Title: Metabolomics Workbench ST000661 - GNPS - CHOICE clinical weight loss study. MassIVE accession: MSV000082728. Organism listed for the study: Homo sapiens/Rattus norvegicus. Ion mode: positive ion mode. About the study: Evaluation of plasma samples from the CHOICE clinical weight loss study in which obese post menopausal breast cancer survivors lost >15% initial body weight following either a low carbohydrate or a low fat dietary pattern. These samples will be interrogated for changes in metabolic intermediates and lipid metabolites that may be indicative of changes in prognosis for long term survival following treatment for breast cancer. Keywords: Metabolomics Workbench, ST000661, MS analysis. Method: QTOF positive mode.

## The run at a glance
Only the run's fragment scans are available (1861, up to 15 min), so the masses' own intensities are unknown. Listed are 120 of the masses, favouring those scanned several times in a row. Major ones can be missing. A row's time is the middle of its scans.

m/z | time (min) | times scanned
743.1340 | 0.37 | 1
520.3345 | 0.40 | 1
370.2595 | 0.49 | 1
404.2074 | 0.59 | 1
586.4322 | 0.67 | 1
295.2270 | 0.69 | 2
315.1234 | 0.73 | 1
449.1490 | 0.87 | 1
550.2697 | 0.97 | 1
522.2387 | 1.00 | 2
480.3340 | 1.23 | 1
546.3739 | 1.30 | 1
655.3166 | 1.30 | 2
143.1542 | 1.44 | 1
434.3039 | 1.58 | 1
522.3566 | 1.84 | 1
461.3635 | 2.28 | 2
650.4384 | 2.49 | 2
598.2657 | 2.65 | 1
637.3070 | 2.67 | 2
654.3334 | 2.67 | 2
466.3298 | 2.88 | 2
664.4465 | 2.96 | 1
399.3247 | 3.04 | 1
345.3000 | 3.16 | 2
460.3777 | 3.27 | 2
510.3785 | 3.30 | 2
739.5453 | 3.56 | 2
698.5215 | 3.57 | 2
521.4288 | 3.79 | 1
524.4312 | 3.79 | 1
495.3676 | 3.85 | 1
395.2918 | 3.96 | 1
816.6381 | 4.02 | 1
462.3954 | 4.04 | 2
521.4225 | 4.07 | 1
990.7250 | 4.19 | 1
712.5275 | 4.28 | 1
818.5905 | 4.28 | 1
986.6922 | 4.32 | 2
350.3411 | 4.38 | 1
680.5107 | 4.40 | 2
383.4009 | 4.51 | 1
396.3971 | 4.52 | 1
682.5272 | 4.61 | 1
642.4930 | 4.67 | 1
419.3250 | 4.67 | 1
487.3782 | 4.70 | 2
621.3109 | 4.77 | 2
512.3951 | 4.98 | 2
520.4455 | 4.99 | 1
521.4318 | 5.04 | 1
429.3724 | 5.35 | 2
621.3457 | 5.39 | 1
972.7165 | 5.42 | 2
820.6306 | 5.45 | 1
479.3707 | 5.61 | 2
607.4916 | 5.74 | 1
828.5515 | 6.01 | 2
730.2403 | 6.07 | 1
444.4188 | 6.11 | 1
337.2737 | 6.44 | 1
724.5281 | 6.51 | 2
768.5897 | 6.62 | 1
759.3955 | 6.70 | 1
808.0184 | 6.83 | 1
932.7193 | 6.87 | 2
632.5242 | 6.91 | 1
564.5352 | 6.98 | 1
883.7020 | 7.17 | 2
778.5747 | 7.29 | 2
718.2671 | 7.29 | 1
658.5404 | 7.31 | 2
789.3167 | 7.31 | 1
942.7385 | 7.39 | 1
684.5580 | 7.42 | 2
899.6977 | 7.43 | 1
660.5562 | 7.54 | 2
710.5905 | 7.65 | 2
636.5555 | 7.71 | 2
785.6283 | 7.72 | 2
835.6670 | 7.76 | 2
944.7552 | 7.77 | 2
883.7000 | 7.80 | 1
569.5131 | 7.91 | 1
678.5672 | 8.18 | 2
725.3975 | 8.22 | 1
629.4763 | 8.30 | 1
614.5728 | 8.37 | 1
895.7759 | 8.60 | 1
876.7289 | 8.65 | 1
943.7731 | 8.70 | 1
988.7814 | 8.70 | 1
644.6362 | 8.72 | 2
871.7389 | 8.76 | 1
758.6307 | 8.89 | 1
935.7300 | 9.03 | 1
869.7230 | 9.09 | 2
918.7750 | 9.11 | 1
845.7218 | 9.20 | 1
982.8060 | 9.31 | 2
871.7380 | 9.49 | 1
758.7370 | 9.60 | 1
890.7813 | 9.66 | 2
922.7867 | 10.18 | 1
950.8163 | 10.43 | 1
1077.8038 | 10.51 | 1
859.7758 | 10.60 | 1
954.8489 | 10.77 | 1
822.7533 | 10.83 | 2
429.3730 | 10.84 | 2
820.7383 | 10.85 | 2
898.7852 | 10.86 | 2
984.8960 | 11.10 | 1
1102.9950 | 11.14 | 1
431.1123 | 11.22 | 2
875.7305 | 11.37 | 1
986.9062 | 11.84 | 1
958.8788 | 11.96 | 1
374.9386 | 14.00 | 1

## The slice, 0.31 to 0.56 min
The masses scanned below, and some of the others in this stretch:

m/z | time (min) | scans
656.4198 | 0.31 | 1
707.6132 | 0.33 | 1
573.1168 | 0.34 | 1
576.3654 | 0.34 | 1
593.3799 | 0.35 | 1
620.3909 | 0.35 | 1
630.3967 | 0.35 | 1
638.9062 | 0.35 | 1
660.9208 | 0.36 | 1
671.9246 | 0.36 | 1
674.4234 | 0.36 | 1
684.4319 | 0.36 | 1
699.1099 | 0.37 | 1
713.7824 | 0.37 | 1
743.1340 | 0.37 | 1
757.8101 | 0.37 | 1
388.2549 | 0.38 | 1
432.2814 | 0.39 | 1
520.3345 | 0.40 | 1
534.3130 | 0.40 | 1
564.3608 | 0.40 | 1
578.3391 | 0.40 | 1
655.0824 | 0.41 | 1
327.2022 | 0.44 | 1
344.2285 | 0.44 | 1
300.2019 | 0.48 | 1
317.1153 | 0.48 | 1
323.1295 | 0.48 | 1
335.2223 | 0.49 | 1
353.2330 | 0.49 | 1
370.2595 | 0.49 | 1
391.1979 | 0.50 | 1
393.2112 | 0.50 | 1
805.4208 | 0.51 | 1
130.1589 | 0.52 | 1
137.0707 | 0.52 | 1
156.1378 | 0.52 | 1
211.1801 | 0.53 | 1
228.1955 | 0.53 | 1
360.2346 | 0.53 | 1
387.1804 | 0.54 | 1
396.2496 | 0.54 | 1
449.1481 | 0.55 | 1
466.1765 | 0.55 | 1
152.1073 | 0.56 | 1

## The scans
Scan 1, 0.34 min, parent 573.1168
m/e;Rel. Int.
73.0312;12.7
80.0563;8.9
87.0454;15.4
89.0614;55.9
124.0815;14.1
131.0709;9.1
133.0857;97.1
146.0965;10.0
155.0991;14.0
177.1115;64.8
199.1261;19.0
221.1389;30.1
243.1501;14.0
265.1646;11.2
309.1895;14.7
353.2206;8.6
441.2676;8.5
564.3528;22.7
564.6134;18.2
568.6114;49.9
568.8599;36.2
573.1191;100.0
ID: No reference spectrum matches. No formula scored well. Small ions: 146.0965 C10H12N+, 131.0709 C6H11O3+.

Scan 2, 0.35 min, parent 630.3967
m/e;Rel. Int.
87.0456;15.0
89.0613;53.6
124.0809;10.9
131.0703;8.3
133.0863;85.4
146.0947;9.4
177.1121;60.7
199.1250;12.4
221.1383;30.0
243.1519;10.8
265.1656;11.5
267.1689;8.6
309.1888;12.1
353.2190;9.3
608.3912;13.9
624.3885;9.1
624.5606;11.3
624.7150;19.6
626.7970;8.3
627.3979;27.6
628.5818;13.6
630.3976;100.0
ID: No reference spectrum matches. No formula scored well. Small ions: 133.0863 C6H13O3+.

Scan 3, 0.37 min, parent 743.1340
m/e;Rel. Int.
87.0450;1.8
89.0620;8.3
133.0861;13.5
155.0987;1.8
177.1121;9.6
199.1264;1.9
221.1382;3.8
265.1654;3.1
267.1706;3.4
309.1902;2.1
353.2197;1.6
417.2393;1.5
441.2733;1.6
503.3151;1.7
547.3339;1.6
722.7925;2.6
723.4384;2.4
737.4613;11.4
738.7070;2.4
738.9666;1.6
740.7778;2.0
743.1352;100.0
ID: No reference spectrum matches. No formula scored well. Small ions: 87.0450 C4H7O2+.

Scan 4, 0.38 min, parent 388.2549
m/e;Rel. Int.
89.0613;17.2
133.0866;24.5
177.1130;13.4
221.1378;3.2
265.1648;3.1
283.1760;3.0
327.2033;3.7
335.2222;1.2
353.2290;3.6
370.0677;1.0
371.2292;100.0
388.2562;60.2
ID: Best structure, with high confidence: Octaethylene glycol, OCCOCCOCCOCCOCCOCCOCCOCCO (C16H34O9, [M+NH4]+). Likely class: Organooxygen compounds.
Ranked candidates for C16H34O9 [M+NH4]+:
- 0.91 Octaethylene glycol, OCCOCCOCCOCCOCCOCCOCCOCCO
- 0.09 something else
Annotated peaks:
- m/z 388.2562 C16H38NO9+ (precursor)
- m/z 371.2292 C16H35O9+
- m/z 177.1130 C8H17O4+ from *CCOCCOCCOCCO
- m/z 133.0866 C6H13O3+ from *CCOCCOCCO

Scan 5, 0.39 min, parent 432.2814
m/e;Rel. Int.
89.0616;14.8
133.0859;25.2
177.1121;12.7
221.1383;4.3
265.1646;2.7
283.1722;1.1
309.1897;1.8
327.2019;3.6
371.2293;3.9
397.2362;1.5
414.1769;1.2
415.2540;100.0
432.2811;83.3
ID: Likely Nonaethylene glycol, OCCOCCOCCOCCOCCOCCOCCOCCOCCO (C18H38O10, [M+NH4]+). Likely class: Organooxygen compounds.
Ranked candidates for C18H38O10 [M+NH4]+:
- 0.86 Nonaethylene glycol, OCCOCCOCCOCCOCCOCCOCCOCCOCCO
- 0.14 something else
Annotated peaks:
- m/z 432.2811 C18H42NO10+ (precursor)
- m/z 415.2540 C18H39O10+
- m/z 221.1383 C10H21O5+ from *CCOCCOCCOCCOCCO
- m/z 177.1121 C8H17O4+ from *CCOCCOCCOCCO
- m/z 133.0859 C6H13O3+ from *CCOCCOCCO

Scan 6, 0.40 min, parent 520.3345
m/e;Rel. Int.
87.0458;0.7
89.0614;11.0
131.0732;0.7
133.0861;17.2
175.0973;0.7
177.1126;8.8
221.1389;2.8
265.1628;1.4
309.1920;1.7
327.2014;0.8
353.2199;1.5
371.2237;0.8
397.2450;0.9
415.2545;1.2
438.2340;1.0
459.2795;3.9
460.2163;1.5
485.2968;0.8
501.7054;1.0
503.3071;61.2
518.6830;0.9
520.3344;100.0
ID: Likely undecaethylene glycol, OCCOCCOCCOCCOCCOCCOCCOCCOCCOCCOCCO (C22H46O12, [M+NH4]+). Likely class: Organooxygen compounds.
Ranked candidates for C22H46O12 [M+NH4]+:
- 0.85 undecaethylene glycol, OCCOCCOCCOCCOCCOCCOCCOCCOCCOCCOCCO
- 0.15 something else
Annotated peaks:
- m/z 520.3344 C22H50NO12+ (precursor)
- m/z 503.3071 C22H47O12+
- m/z 459.2795 C20H43O11+ from *OCCOCCOCCOCCOCCOCCOCCOCCOCCOCCO
- m/z 221.1389 C10H21O5+ from *CCOCCOCCOCCOCCO
- m/z 177.1126 C8H17O4+ from *CCOCCOCCOCCO
- m/z 133.0861 C6H13O3+ from *CCOCCOCCO

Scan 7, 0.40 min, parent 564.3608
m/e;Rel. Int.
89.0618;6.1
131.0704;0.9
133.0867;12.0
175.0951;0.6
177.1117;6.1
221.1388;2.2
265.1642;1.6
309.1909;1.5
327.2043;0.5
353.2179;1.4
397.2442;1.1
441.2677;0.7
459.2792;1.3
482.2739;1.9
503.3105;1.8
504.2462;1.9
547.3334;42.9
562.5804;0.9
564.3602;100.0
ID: Likely dodecaethylene glycol, OCCOCCOCCOCCOCCOCCOCCOCCOCCOCCOCCOCCO (C24H50O13, [M+NH4]+).
Ranked candidates for C24H50O13 [M+NH4]+:
- 0.80 dodecaethylene glycol, OCCOCCOCCOCCOCCOCCOCCOCCOCCOCCOCCOCCO
- 0.20 something else
Annotated peaks:
- m/z 564.3602 C24H54NO13+ (precursor)
- m/z 547.3334 C24H51O13+
- m/z 221.1388 C10H21O5+ from *CCOCCOCCOCCOCCO
- m/z 177.1117 C8H17O4+ from *CCOCCOCCOCCO
- m/z 133.0867 C6H13O3+ from *CCOCCOCCO

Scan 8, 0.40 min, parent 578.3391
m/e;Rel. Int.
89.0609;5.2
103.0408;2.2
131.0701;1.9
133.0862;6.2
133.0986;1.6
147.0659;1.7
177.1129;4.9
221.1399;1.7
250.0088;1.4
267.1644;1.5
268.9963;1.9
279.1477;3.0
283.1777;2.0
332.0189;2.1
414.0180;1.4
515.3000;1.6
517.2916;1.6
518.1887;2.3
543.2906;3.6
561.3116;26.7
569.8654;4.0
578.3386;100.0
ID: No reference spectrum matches. No formula scored well. Mass differences fit NH3 to 561.3116. Small ions: 133.0862 C6H13O3+.

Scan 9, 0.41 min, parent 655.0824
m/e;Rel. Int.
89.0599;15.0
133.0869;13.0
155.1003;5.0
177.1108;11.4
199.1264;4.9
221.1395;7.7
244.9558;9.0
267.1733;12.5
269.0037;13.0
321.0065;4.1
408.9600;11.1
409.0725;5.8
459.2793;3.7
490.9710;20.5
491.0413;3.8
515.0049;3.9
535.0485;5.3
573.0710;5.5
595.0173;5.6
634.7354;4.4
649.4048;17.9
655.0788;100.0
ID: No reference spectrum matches. No formula scored well. Small ions: 133.0869 C6H13O3+, 89.0599 C4H9O2+.

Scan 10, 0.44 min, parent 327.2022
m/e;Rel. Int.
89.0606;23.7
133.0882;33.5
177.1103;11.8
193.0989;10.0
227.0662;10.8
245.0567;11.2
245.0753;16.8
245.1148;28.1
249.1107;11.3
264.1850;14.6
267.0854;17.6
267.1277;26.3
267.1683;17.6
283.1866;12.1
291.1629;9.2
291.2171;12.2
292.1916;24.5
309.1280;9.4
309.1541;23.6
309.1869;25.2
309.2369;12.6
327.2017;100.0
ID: Ion formula probably C14H31O8+.

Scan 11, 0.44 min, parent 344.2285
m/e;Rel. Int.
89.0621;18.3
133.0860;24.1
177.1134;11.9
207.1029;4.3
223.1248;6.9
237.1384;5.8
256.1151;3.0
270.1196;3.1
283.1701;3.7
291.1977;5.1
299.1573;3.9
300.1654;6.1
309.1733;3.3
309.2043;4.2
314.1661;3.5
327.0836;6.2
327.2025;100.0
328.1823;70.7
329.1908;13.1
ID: Likely heptaethylene glycol, OCCOCCOCCOCCOCCOCCOCCO (C14H30O8, [M+NH4]+). This scan alone may not settle the call.
Ranked candidates for C14H30O8 [M+NH4]+:
- 0.90 heptaethylene glycol, OCCOCCOCCOCCOCCOCCOCCO
- 0.10 something else
Annotated peaks:
- m/z 327.2025 C14H31O8+
- m/z 300.1654 C11H26NO8+
- m/z 177.1134 C8H17O4+ from *CCOCCOCCOCCO
- m/z 133.0860 C6H13O3+ from *CCOCCOCCO

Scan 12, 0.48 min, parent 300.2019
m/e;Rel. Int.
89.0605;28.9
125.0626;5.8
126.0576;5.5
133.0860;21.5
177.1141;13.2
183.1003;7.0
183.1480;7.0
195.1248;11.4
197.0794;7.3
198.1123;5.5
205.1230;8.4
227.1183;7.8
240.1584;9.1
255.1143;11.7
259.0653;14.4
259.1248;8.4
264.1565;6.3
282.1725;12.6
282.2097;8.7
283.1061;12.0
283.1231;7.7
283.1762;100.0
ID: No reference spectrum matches. No formula scored well. Mass differences fit NH3 to 283.1762. Small ions: 89.0605 C4H9O2+.

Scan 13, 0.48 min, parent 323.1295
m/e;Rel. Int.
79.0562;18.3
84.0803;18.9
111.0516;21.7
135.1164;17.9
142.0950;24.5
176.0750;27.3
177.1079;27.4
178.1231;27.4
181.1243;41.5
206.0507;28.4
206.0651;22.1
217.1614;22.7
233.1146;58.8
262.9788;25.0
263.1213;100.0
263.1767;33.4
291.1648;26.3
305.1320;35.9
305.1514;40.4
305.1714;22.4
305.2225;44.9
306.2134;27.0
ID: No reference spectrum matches. No formula scored well. Small ions: 135.1164 C10H15+, 84.0803 C5H10N+.

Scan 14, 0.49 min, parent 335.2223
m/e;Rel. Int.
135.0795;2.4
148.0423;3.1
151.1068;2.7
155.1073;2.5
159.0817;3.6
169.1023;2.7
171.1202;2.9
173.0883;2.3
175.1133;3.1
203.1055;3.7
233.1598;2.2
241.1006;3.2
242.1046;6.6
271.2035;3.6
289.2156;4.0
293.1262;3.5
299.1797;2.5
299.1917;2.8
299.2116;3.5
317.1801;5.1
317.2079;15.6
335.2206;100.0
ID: Ion formula C20H31O4+; adduct and structure open.

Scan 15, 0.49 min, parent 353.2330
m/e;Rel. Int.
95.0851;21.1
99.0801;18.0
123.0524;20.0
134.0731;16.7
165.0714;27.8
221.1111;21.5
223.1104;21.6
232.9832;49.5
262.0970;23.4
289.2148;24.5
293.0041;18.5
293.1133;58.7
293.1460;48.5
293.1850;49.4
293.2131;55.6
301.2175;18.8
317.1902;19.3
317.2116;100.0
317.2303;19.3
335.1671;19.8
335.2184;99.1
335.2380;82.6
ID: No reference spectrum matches. No formula scored well. Mass differences fit 2 H2O to 317.2116, C2H4O2 to 293.2131. Small ions: 95.0851 C7H11+.

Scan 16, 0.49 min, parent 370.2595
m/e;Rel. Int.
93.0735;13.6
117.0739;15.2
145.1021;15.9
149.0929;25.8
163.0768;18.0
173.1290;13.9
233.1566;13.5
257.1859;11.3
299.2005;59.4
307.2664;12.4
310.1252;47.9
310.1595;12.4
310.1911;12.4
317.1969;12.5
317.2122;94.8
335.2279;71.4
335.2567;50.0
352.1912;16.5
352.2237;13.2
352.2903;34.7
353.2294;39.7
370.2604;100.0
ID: Ion formula C20H36NO5+; adduct and structure open.

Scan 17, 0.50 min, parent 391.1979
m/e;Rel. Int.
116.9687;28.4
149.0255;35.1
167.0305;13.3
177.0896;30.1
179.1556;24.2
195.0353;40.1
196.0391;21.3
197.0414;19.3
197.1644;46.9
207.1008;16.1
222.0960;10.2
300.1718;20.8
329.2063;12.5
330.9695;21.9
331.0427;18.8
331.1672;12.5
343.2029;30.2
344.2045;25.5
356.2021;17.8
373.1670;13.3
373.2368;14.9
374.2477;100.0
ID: Ion formula probably C19H27N4O5+. This spectrum alone may not be enough to confirm it.

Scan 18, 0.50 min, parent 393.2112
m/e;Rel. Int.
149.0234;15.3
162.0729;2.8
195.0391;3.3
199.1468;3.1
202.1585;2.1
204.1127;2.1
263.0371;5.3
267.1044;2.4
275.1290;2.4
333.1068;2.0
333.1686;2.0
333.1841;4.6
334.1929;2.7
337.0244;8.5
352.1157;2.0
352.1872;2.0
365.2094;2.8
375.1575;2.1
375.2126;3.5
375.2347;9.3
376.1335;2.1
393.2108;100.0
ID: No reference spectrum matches. No formula scored well.

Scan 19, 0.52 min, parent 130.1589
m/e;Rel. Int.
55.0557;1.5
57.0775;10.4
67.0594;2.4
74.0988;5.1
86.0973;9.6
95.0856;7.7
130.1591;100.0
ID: Ion formula C8H20N+; adduct and structure open.

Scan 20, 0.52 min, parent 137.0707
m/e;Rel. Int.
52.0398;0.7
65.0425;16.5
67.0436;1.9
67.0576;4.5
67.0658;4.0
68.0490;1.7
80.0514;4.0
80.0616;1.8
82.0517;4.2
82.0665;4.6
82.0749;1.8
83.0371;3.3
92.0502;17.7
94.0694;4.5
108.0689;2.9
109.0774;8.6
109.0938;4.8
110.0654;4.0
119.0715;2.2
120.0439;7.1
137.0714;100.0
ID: Ion formula probably C7H9N2O+. This spectrum alone may not be enough to confirm it.

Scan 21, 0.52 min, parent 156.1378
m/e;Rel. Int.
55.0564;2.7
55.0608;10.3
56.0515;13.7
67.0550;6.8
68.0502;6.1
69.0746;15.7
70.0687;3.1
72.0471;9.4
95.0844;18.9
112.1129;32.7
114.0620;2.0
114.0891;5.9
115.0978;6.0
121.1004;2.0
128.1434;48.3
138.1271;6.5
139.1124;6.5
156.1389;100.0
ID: Ion formula C9H18NO+; adduct and structure open. This scan alone may not settle the call.
Annotated peaks:
- m/z 156.1389 C9H18NO+ (precursor)
- m/z 139.1124 C9H15O+
- m/z 138.1271 C9H16N+
- m/z 128.1434 C8H18N+
- m/z 121.1004 C9H13+
- m/z 112.1129 C7H14N+
- m/z 68.0502 C4H6N+
- m/z 67.0550 C5H7+

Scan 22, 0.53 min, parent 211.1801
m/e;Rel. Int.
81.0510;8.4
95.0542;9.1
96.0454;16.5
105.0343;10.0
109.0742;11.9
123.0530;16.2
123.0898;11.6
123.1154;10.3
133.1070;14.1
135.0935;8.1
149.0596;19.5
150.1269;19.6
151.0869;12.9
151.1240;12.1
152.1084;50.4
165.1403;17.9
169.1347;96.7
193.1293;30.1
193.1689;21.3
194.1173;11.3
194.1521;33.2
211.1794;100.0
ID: Ion formula probably C12H23N2O+.

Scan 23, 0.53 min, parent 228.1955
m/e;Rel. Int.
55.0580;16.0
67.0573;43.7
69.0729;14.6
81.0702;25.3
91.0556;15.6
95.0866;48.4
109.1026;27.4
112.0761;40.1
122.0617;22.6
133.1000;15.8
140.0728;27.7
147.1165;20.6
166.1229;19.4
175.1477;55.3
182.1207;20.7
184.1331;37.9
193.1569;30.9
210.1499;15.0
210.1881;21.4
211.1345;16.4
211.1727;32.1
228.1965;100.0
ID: [M+H]+ of C13H25NO2; a weak lead is 1-(heptan-2-ylamino)cyclopentane-1-carboxylic acid, CCCCCC(C)NC1(C(=O)O)CCCC1 or something close to it.

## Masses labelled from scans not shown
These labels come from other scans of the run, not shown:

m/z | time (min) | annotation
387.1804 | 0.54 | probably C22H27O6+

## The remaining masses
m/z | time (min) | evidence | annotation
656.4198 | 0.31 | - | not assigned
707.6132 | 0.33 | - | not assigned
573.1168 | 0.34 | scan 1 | not assigned
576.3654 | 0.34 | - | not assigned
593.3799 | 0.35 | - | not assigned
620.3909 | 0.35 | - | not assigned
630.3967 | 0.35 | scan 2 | not assigned
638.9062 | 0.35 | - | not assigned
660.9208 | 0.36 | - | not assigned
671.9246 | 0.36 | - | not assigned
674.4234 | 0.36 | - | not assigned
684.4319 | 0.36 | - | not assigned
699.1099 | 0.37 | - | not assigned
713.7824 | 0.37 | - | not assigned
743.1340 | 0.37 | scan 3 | not assigned
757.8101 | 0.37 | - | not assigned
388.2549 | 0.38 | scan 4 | Octaethylene glycol, C16H34O9 [M+NH4]+, usually a lab contaminant
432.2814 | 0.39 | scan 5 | likely Nonaethylene glycol, C18H38O10 [M+NH4]+, usually a lab contaminant
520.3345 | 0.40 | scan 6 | likely undecaethylene glycol, C22H46O12 [M+NH4]+, usually a lab contaminant
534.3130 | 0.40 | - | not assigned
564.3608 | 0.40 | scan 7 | likely dodecaethylene glycol, C24H50O13 [M+NH4]+, usually a lab contaminant
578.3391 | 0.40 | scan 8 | not assigned
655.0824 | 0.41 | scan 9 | not assigned
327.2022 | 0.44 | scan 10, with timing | probably [M+H]+ of the molecule that gives 344.2285 (likely heptaethylene glycol), usually a lab contaminant
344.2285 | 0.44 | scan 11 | likely heptaethylene glycol, C14H30O8 [M+NH4]+, usually a lab contaminant
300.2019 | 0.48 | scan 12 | not assigned
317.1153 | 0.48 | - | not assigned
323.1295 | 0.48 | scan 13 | not assigned
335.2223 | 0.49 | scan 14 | probably C20H31O4+
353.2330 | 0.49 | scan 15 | not assigned
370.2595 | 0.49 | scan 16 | probably C20H36NO5+
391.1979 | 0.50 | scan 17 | tentatively C19H27N4O5+
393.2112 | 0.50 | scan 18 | not assigned
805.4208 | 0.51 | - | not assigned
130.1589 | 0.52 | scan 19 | probably C8H20N+
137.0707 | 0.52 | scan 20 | tentatively C7H9N2O+
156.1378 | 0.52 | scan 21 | probably C9H18NO+
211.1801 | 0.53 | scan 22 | tentatively C12H23N2O+
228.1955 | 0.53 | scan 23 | tentatively 1-(heptan-2-ylamino)cyclopentane-1-carboxylic acid or an isomer, C13H25NO2 [M+H]+
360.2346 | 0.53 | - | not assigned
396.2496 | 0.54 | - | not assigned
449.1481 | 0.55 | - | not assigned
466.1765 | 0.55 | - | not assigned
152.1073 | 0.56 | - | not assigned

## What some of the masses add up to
- At 0.44 min, 2 masses probably come from one molecule, likely heptaethylene glycol (C14H30O8), usually a lab contaminant: 344.2285 [M+NH4]+ and 327.2022 [M+H]+.